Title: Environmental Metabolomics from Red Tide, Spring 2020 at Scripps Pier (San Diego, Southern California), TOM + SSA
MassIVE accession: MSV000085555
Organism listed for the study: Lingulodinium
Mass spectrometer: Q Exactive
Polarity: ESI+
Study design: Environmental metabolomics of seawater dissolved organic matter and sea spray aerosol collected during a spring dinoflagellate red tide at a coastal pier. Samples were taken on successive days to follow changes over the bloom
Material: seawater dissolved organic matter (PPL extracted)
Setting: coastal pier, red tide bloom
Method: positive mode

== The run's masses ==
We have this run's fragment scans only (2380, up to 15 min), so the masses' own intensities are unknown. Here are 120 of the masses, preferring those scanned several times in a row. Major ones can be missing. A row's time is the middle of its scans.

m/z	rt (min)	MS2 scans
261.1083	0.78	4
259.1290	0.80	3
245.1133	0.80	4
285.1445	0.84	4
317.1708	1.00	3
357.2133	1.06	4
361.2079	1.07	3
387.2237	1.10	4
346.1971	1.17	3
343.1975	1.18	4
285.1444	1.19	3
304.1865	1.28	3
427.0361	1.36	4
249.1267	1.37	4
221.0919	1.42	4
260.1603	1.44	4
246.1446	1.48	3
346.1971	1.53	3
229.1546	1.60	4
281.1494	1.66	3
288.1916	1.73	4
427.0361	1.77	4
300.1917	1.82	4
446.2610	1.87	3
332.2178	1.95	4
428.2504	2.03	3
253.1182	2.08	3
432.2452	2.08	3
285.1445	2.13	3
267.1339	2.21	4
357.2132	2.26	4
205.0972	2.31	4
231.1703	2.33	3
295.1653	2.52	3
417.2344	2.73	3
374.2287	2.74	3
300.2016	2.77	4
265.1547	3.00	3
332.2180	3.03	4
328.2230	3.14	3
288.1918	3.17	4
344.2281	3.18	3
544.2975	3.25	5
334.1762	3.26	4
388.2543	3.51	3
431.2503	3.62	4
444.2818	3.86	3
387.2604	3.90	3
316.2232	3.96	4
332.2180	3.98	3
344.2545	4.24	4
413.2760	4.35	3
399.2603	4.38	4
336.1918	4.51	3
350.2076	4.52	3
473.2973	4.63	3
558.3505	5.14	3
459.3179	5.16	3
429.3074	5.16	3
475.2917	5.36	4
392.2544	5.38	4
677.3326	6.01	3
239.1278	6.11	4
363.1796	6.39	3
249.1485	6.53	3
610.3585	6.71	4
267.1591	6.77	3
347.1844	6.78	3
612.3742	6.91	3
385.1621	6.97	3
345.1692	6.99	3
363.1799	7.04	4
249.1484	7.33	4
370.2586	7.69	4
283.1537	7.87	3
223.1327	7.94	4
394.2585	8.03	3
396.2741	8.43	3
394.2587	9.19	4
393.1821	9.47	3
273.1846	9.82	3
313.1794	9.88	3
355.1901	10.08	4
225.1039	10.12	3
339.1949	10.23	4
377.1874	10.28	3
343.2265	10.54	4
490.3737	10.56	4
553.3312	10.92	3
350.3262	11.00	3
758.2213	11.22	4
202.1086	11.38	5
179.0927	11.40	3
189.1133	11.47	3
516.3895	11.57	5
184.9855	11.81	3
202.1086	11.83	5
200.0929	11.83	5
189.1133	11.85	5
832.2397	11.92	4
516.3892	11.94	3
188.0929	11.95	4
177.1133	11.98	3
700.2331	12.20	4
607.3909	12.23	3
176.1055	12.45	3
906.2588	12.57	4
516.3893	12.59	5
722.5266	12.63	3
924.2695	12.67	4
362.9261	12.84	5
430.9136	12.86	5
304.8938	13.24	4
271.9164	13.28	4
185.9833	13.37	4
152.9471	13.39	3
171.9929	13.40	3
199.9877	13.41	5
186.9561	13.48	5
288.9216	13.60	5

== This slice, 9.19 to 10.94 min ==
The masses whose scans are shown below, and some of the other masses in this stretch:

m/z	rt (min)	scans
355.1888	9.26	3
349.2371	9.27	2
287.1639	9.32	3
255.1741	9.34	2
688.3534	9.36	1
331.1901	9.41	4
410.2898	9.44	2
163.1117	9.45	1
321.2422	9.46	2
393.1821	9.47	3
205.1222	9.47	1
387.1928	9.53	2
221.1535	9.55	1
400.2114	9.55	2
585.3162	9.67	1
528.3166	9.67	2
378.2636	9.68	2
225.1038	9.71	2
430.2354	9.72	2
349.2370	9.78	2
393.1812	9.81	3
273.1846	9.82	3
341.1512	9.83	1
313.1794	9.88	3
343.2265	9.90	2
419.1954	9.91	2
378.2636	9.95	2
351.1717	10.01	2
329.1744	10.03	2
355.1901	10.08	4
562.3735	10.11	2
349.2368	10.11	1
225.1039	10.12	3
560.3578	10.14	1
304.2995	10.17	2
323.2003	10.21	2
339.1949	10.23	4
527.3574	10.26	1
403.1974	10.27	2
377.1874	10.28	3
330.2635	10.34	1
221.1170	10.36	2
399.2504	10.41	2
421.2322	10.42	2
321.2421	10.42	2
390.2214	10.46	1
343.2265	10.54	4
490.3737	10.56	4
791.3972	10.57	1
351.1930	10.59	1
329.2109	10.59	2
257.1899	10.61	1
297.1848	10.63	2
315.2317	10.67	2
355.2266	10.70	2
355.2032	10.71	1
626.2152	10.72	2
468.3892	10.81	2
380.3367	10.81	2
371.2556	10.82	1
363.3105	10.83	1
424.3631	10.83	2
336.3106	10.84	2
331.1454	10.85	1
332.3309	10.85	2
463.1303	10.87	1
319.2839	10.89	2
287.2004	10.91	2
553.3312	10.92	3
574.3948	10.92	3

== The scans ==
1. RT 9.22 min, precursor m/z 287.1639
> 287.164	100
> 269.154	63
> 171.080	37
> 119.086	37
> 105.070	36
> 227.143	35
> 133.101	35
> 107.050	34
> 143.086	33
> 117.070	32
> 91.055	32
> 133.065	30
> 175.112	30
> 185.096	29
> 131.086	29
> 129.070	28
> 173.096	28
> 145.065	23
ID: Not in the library, but it fragments like a known compound (CCCCC=CC=CC1=C(C=CCCCCC(=O)O)CCC1=O) offset by -30.0470 = -C2H6. So [M+H]+ of C18H22O3. The formula is firmer than the structure.
Assigned peaks: m/z 287.164 C18H23O3+ precursor; m/z 269.154 C18H21O2+ (loss of H2O); m/z 185.096 C13H13O+; m/z 175.112 C12H15O+; m/z 173.096 C12H13O+; m/z 171.080 C12H11O+; m/z 145.065 C10H9O+; m/z 143.086 C11H11+; m/z 133.065 C9H9O+; m/z 131.086 C10H11+; m/z 129.070 C10H9+; m/z 119.086 C9H11+; m/z 117.070 C9H9+; m/z 107.050 C7H7O+; m/z 105.070 C8H9+; m/z 91.055 C7H7+

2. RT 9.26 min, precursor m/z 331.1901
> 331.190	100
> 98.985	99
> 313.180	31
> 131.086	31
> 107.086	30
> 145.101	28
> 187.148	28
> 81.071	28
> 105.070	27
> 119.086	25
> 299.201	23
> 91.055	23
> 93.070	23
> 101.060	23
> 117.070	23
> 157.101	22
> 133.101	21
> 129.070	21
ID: Ion formula C20H27O4+; adduct and structure open. Confidence 0.99.
Assigned peaks: m/z 331.190 C20H27O4+ precursor; m/z 313.180 C20H25O3+ (loss of H2O); m/z 187.148 C14H19+; m/z 157.101 C12H13+; m/z 145.101 C11H13+; m/z 133.101 C10H13+; m/z 131.086 C10H11+; m/z 129.070 C10H9+; m/z 119.086 C9H11+; m/z 117.070 C9H9+; m/z 107.086 C8H11+; m/z 105.070 C8H9+; m/z 101.060 C5H9O2+; m/z 93.070 C7H9+; m/z 91.055 C7H7+; m/z 81.071 C6H9+

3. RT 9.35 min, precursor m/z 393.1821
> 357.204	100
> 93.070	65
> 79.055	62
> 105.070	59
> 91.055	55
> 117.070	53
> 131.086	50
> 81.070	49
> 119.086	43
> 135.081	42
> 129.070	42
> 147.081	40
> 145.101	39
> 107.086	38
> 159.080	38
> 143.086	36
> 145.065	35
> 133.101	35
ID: Low-mass fragments fit 145.101 C11H13+, 143.086 C11H11+, 135.081 C9H11O+, 133.101 C10H13+, 131.086 C10H11+, 129.070 C10H9+, 119.086 C9H11+, 117.070 C9H9+, 107.086 C8H11+, 105.070 C8H9+, 93.070 C7H9+, 91.055 C7H7+, 81.070 C6H9+, 79.055 C6H7+. Often a marker: 91.055 (benzyl or tropylium); isomers are possible. Formula: undetermined. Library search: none.

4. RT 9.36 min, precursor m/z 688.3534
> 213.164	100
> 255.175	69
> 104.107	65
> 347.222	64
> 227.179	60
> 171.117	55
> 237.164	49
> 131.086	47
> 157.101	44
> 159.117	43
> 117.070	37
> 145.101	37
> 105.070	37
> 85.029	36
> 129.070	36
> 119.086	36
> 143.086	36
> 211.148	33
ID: Tentative formulas, best first: C33H54NO14+ 0.76. Assuming C33H54NO14+: assigned ions: 347.222 C21H31O4+, 255.175 C18H23O+, 237.164 C18H21+, 227.179 C17H23+, 213.164 C16H21+, 211.148 C16H19+, 171.117 C13H15+, 159.117 C12H15+, 157.101 C12H13+, 145.101 C11H13+, 143.086 C11H11+, 131.086 C10H11+, 129.070 C10H9+, 119.086 C9H11+, 117.070 C9H9+, 105.070 C8H9+, 85.029 C4H5O2+. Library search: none.

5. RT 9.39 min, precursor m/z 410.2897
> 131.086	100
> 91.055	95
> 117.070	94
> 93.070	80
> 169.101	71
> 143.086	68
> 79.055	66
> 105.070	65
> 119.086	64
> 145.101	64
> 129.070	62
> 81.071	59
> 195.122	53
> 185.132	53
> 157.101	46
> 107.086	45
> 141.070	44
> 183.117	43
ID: Ion formula C23H40NO5+; adduct and structure open. Confidence 1.00.
Assigned peaks: m/z 185.132 C14H17+; m/z 183.117 C14H15+; m/z 169.101 C13H13+; m/z 157.101 C12H13+; m/z 145.101 C11H13+; m/z 143.086 C11H11+; m/z 141.070 C11H9+; m/z 131.086 C10H11+; m/z 129.070 C10H9+; m/z 119.086 C9H11+; m/z 117.070 C9H9+; m/z 107.086 C8H11+; m/z 105.070 C8H9+; m/z 93.070 C7H9+; m/z 91.055 C7H7+; m/z 81.071 C6H9+; m/z 79.055 C6H7+

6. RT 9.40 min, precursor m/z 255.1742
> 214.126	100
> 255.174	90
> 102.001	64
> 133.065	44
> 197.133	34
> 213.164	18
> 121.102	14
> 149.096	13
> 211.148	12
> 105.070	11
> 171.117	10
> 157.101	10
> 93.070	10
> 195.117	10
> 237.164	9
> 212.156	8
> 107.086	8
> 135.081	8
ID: Ion formula C18H23O+; adduct and structure open.

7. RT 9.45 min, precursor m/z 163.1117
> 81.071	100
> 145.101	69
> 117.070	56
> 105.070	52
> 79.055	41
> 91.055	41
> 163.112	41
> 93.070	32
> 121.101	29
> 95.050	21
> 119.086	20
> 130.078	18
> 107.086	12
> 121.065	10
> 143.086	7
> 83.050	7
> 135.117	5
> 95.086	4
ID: Ion formula C11H15O+; adduct and structure open. Confidence 1.00.
Assigned peaks: m/z 163.112 C11H15O+ precursor; m/z 145.101 C11H13+ (loss of H2O); m/z 135.117 C10H15+ (loss of CO); m/z 130.078 C10H10+•; m/z 121.101 C9H13+ (loss of C2H2O); m/z 121.065 C8H9O+ (loss of C3H6); m/z 119.086 C9H11+ (loss of C2H4O); m/z 117.070 C9H9+ (loss of C2H6O); m/z 107.086 C8H11+ (loss of C3H4O); m/z 105.070 C8H9+ (loss of C3H6O); m/z 95.086 C7H11+ (loss of C4H4O); m/z 95.050 C6H7O+ (loss of C5H8); m/z 93.070 C7H9+ (loss of C4H6O); m/z 91.055 C7H7+ (loss of C4H8O); m/z 83.050 C5H7O+ (loss of C6H8); m/z 81.071 C6H9+ (loss of C5H6O); m/z 79.055 C6H7+ (loss of C5H8O)

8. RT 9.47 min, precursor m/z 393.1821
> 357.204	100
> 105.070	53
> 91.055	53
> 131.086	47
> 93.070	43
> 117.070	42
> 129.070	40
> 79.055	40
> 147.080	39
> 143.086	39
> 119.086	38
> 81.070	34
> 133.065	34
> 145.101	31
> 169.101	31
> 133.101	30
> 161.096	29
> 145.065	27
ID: Low-mass fragments fit 169.101 C13H13+, 145.101 C11H13+, 143.086 C11H11+, 133.101 C10H13+, 131.086 C10H11+, 129.070 C10H9+, 119.086 C9H11+, 117.070 C9H9+, 105.070 C8H9+, 93.070 C7H9+, 91.055 C7H7+, 81.070 C6H9+, 79.055 C6H7+. Often a marker: 91.055 (benzyl or tropylium); isomers are possible. Formula: undetermined. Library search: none.

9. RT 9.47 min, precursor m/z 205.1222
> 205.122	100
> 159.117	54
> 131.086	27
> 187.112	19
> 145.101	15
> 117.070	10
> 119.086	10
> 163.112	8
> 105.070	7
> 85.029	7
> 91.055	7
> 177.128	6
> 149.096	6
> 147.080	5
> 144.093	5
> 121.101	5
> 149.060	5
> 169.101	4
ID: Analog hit: parthenolide | C=C1C(=O)OC2C1CCC(C)=CCCC1(C)OC21 | [M+H-H2O]+ | delta -26.0157 | -C2H2. That gives C13H17O2+. The link is tentative.
Assigned peaks: m/z 205.122 C13H17O2+ precursor; m/z 187.112 C13H15O+ (loss of H2O); m/z 177.128 C12H17O+ (loss of CO); m/z 169.101 C13H13+ (loss of 2 H2O); m/z 163.112 C11H15O+ (loss of C2H2O); m/z 159.117 C12H15+ (loss of CH2O2); m/z 149.096 C10H13O+ (loss of C3H4O); m/z 149.060 C9H9O2+ (loss of C4H8); m/z 147.080 C10H11O+ (loss of C3H6O); m/z 145.101 C11H13+ (loss of C2H4O2); m/z 131.086 C10H11+ (loss of C3H6O2); m/z 121.101 C9H13+ (loss of C4H4O2); m/z 119.086 C9H11+ (loss of C4H6O2); m/z 117.070 C9H9+ (loss of C4H8O2); m/z 105.070 C8H9+; m/z 91.055 C7H7+

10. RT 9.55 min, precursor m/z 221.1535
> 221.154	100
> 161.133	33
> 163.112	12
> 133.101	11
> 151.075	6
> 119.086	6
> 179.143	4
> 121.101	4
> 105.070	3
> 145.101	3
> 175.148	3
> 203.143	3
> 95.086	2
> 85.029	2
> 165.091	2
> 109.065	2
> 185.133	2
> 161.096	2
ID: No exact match. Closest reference: Walleminone, C=C1CC(O)C(O)C(C)C(=O)CC2C1CC2(C)C ([M+H-H2O]+ 235.1693), shifted by -14.0157 (-CH2). That gives C14H21O2+. The formula is firmer than the structure.
Assigned peaks: m/z 221.154 C14H21O2+ precursor; m/z 203.143 C14H19O+ (loss of H2O); m/z 185.133 C14H17+ (loss of 2 H2O); m/z 175.148 C13H19+ (loss of CH2O2); m/z 165.091 C10H13O2+ (loss of C4H8); m/z 163.112 C11H15O+ (loss of C3H6O); m/z 161.133 C12H17+ (loss of C2H4O2); m/z 161.096 C11H13O+ (loss of C3H8O); m/z 151.075 C9H11O2+ (loss of C5H10); m/z 145.101 C11H13+ (loss of C3H8O2); m/z 133.101 C10H13+ (loss of C4H8O2); m/z 121.101 C9H13+; m/z 119.086 C9H11+; m/z 109.065 C7H9O+; m/z 105.070 C8H9+; m/z 95.086 C7H11+

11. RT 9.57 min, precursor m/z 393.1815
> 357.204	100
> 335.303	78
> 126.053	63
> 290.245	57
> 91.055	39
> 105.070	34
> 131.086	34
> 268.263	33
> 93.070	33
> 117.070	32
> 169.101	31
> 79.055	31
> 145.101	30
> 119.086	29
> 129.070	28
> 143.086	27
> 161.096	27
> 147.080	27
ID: Low-mass fragments fit 169.101 C13H13+, 145.101 C11H13+, 143.086 C11H11+, 131.086 C10H11+, 129.070 C10H9+, 119.086 C9H11+, 117.070 C9H9+, 105.070 C8H9+, 93.070 C7H9+, 91.055 C7H7+, 79.055 C6H7+. Often a marker: 91.055 (benzyl or tropylium); isomers are possible. Formula: undetermined. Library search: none.

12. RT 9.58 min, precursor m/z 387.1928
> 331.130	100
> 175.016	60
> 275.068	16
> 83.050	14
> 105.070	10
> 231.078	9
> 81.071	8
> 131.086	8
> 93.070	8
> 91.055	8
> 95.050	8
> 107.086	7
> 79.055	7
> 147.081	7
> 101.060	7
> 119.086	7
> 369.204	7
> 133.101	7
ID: Tentative composition C21H32KO4+. This ion alone may not settle the call. Confidence 0.62.
Assigned peaks: m/z 331.130 C17H24KO4+ (loss of C4H8); m/z 275.068 C13H16KO4+; m/z 231.078 C12H16KO2+; m/z 175.016 C8H8KO2+; m/z 147.081 C10H11O+; m/z 133.101 C10H13+; m/z 131.086 C10H11+; m/z 119.086 C9H11+; m/z 107.086 C8H11+; m/z 105.070 C8H9+; m/z 101.060 C5H9O2+; m/z 95.050 C6H7O+; m/z 93.070 C7H9+; m/z 91.055 C7H7+; m/z 83.050 C5H7O+; m/z 81.071 C6H9+; m/z 79.055 C6H7+

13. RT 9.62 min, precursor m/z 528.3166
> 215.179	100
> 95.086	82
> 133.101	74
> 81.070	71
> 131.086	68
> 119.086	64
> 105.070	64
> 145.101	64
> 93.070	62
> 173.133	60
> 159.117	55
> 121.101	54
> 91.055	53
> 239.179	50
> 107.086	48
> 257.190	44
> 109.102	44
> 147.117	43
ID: Tentative composition C27H46NO9+. Confidence 0.60.
Assigned peaks: m/z 257.190 C18H25O+; m/z 239.179 C18H23+; m/z 215.179 C16H23+; m/z 173.133 C13H17+; m/z 159.117 C12H15+; m/z 147.117 C11H15+; m/z 145.101 C11H13+; m/z 133.101 C10H13+; m/z 131.086 C10H11+; m/z 121.101 C9H13+; m/z 119.086 C9H11+; m/z 109.102 C8H13+; m/z 107.086 C8H11+; m/z 105.070 C8H9+; m/z 95.086 C7H11+; m/z 93.070 C7H9+; m/z 91.055 C7H7+; m/z 81.070 C6H9+

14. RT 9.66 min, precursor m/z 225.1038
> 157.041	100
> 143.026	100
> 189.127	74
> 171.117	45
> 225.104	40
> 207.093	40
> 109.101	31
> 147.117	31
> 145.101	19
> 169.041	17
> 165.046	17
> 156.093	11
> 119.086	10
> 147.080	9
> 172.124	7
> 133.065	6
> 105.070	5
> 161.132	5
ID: Likely formula C13H17ClO ([M+H]+, ion C13H18ClO+). Confidence 0.78.
Assigned peaks: m/z 225.104 C13H18ClO+ precursor; m/z 207.093 C13H16Cl+ (loss of H2O); m/z 189.127 C13H17O+ (loss of HCl); m/z 171.117 C13H15+; m/z 169.041 C9H10ClO+ (loss of C4H8); m/z 165.046 C10H10Cl+ (loss of C3H8O); m/z 161.132 C12H17+ (loss of CHClO); m/z 157.041 C8H10ClO+ (loss of C5H8); m/z 147.117 C11H15+ (loss of C2H3ClO); m/z 147.080 C10H11O+ (loss of C3H7Cl); m/z 145.101 C11H13+ (loss of C2H5ClO); m/z 143.026 C7H8ClO+ (loss of C6H10); m/z 133.065 C9H9O+ (loss of C4H9Cl); m/z 119.086 C9H11+; m/z 109.101 C8H13+; m/z 105.070 C8H9+

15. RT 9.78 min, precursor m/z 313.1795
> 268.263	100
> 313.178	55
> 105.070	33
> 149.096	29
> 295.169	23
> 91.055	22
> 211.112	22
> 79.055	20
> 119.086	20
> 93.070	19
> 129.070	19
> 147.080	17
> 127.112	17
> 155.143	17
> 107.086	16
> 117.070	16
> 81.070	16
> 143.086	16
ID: Ion formula C20H25O3+; adduct and structure open. Confidence 1.00.
Assigned peaks: m/z 313.178 C20H25O3+ precursor; m/z 295.169 C20H23O2+ (loss of H2O); m/z 211.112 C15H15O+; m/z 155.143 C10H19O+; m/z 149.096 C10H13O+; m/z 147.080 C10H11O+; m/z 143.086 C11H11+; m/z 129.070 C10H9+; m/z 127.112 C8H15O+; m/z 119.086 C9H11+; m/z 117.070 C9H9+; m/z 107.086 C8H11+; m/z 105.070 C8H9+; m/z 93.070 C7H9+; m/z 91.055 C7H7+; m/z 81.070 C6H9+; m/z 79.055 C6H7+

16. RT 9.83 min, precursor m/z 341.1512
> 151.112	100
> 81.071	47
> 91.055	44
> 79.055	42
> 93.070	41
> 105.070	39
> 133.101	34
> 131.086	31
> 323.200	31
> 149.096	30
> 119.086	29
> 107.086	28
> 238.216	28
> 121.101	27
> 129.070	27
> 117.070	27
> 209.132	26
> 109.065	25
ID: Low-mass fragments fit 151.112 C10H15O+, 149.096 C10H13O+, 133.101 C10H13+, 131.086 C10H11+, 129.070 C10H9+, 121.101 C9H13+, 119.086 C9H11+, 117.070 C9H9+, 109.065 C7H9O+, 107.086 C8H11+, 105.070 C8H9+, 93.070 C7H9+, 91.055 C7H7+, 81.071 C6H9+, 79.055 C6H7+. Often a marker: 91.055 (benzyl or tropylium); isomers are possible. Tentative formulas, best first: C17H26O5P+ 0.09. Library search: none. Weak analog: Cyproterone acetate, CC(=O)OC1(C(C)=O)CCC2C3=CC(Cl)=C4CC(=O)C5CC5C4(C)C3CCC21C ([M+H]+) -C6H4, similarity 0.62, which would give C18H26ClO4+.

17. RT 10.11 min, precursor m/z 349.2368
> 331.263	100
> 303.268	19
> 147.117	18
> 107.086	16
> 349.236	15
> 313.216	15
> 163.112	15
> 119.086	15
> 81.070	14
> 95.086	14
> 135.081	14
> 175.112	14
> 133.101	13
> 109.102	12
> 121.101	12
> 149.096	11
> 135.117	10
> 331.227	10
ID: Ion formula C21H33O4+; adduct and structure open. Confidence 1.00.
Assigned peaks: m/z 349.236 C21H33O4+ precursor; m/z 331.227 C21H31O3+ (loss of H2O); m/z 313.216 C21H29O2+ (loss of 2 H2O); m/z 175.112 C12H15O+; m/z 163.112 C11H15O+; m/z 149.096 C10H13O+; m/z 147.117 C11H15+; m/z 135.117 C10H15+; m/z 135.081 C9H11O+; m/z 133.101 C10H13+; m/z 121.101 C9H13+; m/z 119.086 C9H11+; m/z 109.102 C8H13+; m/z 107.086 C8H11+; m/z 95.086 C7H11+; m/z 81.070 C6H9+

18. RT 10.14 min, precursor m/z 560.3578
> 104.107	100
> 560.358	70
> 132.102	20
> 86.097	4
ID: Tentative formulas, best first: C32H50NO7+ 0.89. Assuming C32H50NO7+: fragment formulas: 132.102 C6H14NO2+, 104.107 C5H14NO+, 86.097 C5H12N+. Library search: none.

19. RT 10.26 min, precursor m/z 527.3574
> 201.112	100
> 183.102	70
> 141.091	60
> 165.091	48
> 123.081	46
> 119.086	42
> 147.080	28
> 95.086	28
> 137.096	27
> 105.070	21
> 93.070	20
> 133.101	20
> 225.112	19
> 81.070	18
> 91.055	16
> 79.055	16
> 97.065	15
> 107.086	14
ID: Tentative composition C29H51O8+. Confidence 0.61.
Assigned peaks: m/z 225.112 C12H17O4+; m/z 201.112 C10H17O4+; m/z 183.102 C10H15O3+; m/z 165.091 C10H13O2+; m/z 147.080 C10H11O+; m/z 141.091 C8H13O2+; m/z 137.096 C9H13O+; m/z 133.101 C10H13+; m/z 123.081 C8H11O+; m/z 119.086 C9H11+; m/z 107.086 C8H11+; m/z 105.070 C8H9+; m/z 97.065 C6H9O+; m/z 95.086 C7H11+; m/z 93.070 C7H9+; m/z 91.055 C7H7+; m/z 81.070 C6H9+; m/z 79.055 C6H7+

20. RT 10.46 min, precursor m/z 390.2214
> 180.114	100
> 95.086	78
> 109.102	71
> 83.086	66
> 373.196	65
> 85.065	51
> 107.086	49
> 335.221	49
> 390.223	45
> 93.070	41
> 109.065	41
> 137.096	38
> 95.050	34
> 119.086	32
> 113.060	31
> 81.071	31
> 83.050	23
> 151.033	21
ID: Precursor loses NH3 to 373.196. Low-mass fragments fit 137.096 C9H13O+, 119.086 C9H11+, 113.060 C6H9O2+, 109.102 C8H13+, 109.065 C7H9O+, 107.086 C8H11+, 95.086 C7H11+, 95.050 C6H7O+, 93.070 C7H9+, 85.065 C5H9O+, 83.086 C6H11+, 83.050 C5H7O+, 81.071 C6H9+. Tentative formulas, best first: C21H32N3O2S+ 0.40. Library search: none.

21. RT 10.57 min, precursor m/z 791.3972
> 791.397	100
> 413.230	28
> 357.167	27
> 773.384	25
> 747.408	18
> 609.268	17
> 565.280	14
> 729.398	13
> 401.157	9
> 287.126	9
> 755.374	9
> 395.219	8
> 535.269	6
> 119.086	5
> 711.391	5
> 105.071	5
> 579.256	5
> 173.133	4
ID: Tentative composition C43H60NaO12+. Confidence 0.66.
Assigned peaks: m/z 791.397 C43H60NaO12+ precursor; m/z 747.408 C42H60NaO10+ (loss of CO2); m/z 729.398 C42H58NaO9+ (loss of CH2O3); m/z 579.256 C31H40NaO9+; m/z 535.269 C32H39O7+; m/z 413.230 C23H34NaO5+; m/z 401.157 C20H26NaO7+; m/z 395.219 C23H32NaO4+; m/z 357.167 C19H26NaO5+; m/z 287.126 C15H20NaO4+; m/z 173.133 C13H17+; m/z 119.086 C9H11+; m/z 105.071 C8H9+
Possible structures for C43H60O12 [M+Na]+ (probability): C#CCCCC(=O)OCC(C)(COC(=O)CCCC#C)COC(=O)OC(C)OC(=O)CCCC=CCC1C(O)CC(O)C1CCC(O)CCc1ccccc1, p=0.12; something else, p=0.88

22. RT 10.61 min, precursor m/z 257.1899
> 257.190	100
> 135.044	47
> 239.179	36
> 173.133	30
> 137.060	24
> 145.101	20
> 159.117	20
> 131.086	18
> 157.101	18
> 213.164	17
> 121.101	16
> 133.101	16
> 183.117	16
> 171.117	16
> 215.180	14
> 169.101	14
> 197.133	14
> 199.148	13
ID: Ion formula C18H25O+; adduct and structure open. Confidence 0.99.
Assigned peaks: m/z 257.190 C18H25O+ precursor; m/z 239.179 C18H23+ (loss of H2O); m/z 215.180 C16H23+ (loss of C2H2O); m/z 213.164 C16H21+ (loss of C2H4O); m/z 199.148 C15H19+ (loss of C3H6O); m/z 197.133 C15H17+ (loss of C3H8O); m/z 183.117 C14H15+ (loss of C4H10O); m/z 173.133 C13H17+ (loss of C5H8O); m/z 171.117 C13H15+ (loss of C5H10O); m/z 169.101 C13H13+ (loss of C5H12O); m/z 159.117 C12H15+ (loss of C6H10O); m/z 157.101 C12H13+; m/z 145.101 C11H13+; m/z 133.101 C10H13+; m/z 131.086 C10H11+; m/z 121.101 C9H13+

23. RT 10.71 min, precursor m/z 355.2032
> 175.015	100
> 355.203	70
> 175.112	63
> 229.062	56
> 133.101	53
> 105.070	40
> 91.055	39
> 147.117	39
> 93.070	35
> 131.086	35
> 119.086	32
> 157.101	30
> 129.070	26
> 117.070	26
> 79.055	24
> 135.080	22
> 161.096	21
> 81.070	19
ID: Likely formula C19H31O4P ([M+H]+, ion C19H32O4P+). Confidence 0.86. Class: Organic phosphoric acids and derivatives. This scan alone may not settle the call.
Assigned peaks: m/z 355.203 C19H32O4P+ precursor; m/z 229.062 C10H14O4P+; m/z 175.112 C12H15O+; m/z 175.015 C6H8O4P+; m/z 161.096 C11H13O+; m/z 157.101 C12H13+; m/z 147.117 C11H15+; m/z 135.080 C9H11O+; m/z 133.101 C10H13+; m/z 131.086 C10H11+; m/z 129.070 C10H9+; m/z 119.086 C9H11+; m/z 117.070 C9H9+; m/z 105.070 C8H9+; m/z 93.070 C7H9+; m/z 91.055 C7H7+; m/z 81.070 C6H9+; m/z 79.055 C6H7+

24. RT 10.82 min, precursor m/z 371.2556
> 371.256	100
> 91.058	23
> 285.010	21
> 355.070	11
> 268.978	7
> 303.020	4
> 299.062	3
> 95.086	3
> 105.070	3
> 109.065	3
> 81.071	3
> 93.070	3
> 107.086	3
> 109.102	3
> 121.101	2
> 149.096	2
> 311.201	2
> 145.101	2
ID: Ion formula C22H36NaO3+; adduct and structure open. This ion alone may not settle the call.

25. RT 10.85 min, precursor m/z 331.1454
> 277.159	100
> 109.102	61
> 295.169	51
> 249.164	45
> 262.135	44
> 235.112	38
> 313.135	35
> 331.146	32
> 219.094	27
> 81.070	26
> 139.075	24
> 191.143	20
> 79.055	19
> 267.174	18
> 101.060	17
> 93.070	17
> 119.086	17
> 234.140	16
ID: Tentative composition C20H24ClO2+. Confidence 0.83.
Assigned peaks: m/z 331.146 C20H24ClO2+ precursor; m/z 313.135 C20H22ClO+ (loss of H2O); m/z 295.169 C20H23O2+ (loss of HCl); m/z 277.159 C20H21O+; m/z 267.174 C19H23O+ (loss of CHClO); m/z 249.164 C19H21+ (loss of CH3ClO2); m/z 235.112 C17H15O+; m/z 234.140 C18H18+•; m/z 219.094 C14H16Cl+; m/z 191.143 C13H19O+; m/z 139.075 C8H11O2+; m/z 119.086 C9H11+; m/z 109.102 C8H13+; m/z 101.060 C5H9O2+; m/z 93.070 C7H9+; m/z 81.070 C6H9+; m/z 79.055 C6H7+
Possible structures (probability): C=C1CC2C(CCC3(C)C(=O)CCC23)C2(C)C=CC(=O)C(Cl)=C12 as [M+H]+, p=0.14; Amadinone, CC(=O)C1(O)CCC2C3C=C(Cl)C4=CC(=O)CCC4C3CCC21C as [M+H-H2O]+, p=0.09; C=C1CC2=C(Cl)C(=O)C=CC2(C)C2CCC3(C)C(=O)CCC3C12 as [M+H]+, p=0.09; something else, p=0.68

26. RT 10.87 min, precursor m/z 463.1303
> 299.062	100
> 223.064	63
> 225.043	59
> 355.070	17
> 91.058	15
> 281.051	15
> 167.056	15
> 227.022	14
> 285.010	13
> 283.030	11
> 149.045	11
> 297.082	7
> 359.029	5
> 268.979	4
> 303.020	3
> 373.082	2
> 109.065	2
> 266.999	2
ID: C23H25F3N2O5S, [M+H-2H2O]+, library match (level 2). SMILES CC1CN(c2ccc(OC(F)(F)F)cc2)CC(C)N1S(=O)(=O)c1cccc2c1CC(C(=O)O)C2.
Assigned peaks: m/z 355.070 C19H10F3N2O2+; m/z 303.020 C15H6F3N2S+; m/z 299.062 C16H13NO3S+•; m/z 297.082 C20H10FN2+; m/z 283.030 C15H9NO3S+•; m/z 91.058 C4H11S+

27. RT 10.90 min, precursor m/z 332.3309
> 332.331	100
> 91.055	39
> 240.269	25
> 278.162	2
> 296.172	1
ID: Ion formula C23H42N+; adduct and structure open. Confidence 1.00.
Assigned peaks: m/z 332.331 C23H42N+ precursor; m/z 240.269 C16H34N+ (loss of C7H8); m/z 91.055 C7H7+

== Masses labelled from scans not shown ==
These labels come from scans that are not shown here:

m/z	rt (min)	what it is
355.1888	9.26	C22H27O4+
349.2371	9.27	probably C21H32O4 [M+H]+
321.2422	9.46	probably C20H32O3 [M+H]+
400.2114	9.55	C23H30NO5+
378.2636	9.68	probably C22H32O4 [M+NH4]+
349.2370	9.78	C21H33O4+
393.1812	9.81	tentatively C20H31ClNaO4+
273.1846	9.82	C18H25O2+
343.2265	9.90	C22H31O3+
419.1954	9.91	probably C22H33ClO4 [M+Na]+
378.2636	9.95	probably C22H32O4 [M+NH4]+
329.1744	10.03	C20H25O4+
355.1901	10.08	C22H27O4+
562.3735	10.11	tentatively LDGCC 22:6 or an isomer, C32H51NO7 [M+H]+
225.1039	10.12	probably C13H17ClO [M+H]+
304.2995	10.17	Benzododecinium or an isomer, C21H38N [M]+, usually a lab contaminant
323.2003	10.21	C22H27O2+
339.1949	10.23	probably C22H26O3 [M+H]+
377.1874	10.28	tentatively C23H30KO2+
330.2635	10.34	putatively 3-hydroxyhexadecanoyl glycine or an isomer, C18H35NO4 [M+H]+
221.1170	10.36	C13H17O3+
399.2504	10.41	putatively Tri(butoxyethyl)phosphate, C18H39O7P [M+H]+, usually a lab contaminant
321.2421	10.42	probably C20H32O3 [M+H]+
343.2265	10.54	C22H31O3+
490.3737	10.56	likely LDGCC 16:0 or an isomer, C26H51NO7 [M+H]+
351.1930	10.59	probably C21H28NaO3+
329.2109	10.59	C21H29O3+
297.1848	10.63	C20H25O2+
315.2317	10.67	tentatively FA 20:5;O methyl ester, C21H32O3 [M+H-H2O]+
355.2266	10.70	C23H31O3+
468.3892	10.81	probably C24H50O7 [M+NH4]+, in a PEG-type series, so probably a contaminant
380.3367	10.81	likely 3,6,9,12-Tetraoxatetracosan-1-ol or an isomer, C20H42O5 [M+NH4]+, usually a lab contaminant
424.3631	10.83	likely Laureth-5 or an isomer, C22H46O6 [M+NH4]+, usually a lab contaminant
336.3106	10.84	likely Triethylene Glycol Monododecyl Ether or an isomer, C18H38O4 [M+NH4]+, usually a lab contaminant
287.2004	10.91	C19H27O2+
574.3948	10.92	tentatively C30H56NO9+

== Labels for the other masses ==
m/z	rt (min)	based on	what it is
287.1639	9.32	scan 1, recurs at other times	probably C18H22O3 [M+H]+ (perhaps background, or a peak's tail)
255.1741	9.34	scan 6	probably C18H23O+
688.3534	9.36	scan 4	unlabelled
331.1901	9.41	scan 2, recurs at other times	C20H27O4+ (perhaps background, or a peak's tail)
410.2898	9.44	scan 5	C23H40NO5+
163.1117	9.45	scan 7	C11H15O+
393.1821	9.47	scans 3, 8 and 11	unlabelled
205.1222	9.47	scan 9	C13H17O2+
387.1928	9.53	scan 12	tentatively C21H32KO4+
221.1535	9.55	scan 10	C14H21O2+
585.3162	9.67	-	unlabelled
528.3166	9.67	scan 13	tentatively C27H46NO9+
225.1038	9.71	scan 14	probably C13H17ClO [M+H]+
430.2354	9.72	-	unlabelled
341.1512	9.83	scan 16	unlabelled
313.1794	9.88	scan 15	C20H25O3+
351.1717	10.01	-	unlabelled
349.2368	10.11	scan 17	C21H33O4+
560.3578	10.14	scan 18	unlabelled
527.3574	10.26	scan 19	tentatively C29H51O8+
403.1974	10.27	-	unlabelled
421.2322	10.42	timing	probably [M+Na]+ of the molecule that gives 399.2504 (putatively Tri(butoxyethyl)phosphate), usually a lab contaminant
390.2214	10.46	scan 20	unlabelled
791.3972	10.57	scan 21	tentatively C43H60NaO12+
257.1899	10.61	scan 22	C18H25O+
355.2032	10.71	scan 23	probably C19H31O4P [M+H]+
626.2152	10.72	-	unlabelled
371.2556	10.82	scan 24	probably C22H36NaO3+
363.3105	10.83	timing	probably [M+H]+ of the molecule that gives 380.3367 (likely 3,6,9,12-Tetraoxatetracosan-1-ol or an isomer), usually a lab contaminant
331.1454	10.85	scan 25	tentatively C20H24ClO2+
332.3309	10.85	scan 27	C23H42N+
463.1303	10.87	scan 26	putatively CC1CN(c2ccc(OC(F)(F)F)cc2)CC(C)N1S(=O)(=O)c1cccc2c1CC(C(=O)O)C2, C23H25F3N2O5S [M+H-2H2O]+
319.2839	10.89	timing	probably [M+H]+ of the molecule that gives 336.3106 (likely Triethylene Glycol Monododecyl Ether or an isomer), usually a lab contaminant
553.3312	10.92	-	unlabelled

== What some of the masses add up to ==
- At 10.41 min, 2 masses probably come from one molecule, putatively Tri(butoxyethyl)phosphate (C18H39O7P), usually a lab contaminant: 399.2504 [M+H]+ and 421.2322 [M+Na]+.
- At 10.81 min, 2 masses probably come from one molecule, likely 3,6,9,12-Tetraoxatetracosan-1-ol or an isomer (C20H42O5), usually a lab contaminant: 380.3367 [M+NH4]+ and 363.3105 [M+H]+.
- At 10.84 min, 2 masses probably come from one molecule, likely Triethylene Glycol Monododecyl Ether or an isomer (C18H38O4), usually a lab contaminant: 336.3106 [M+NH4]+ and 319.2839 [M+H]+.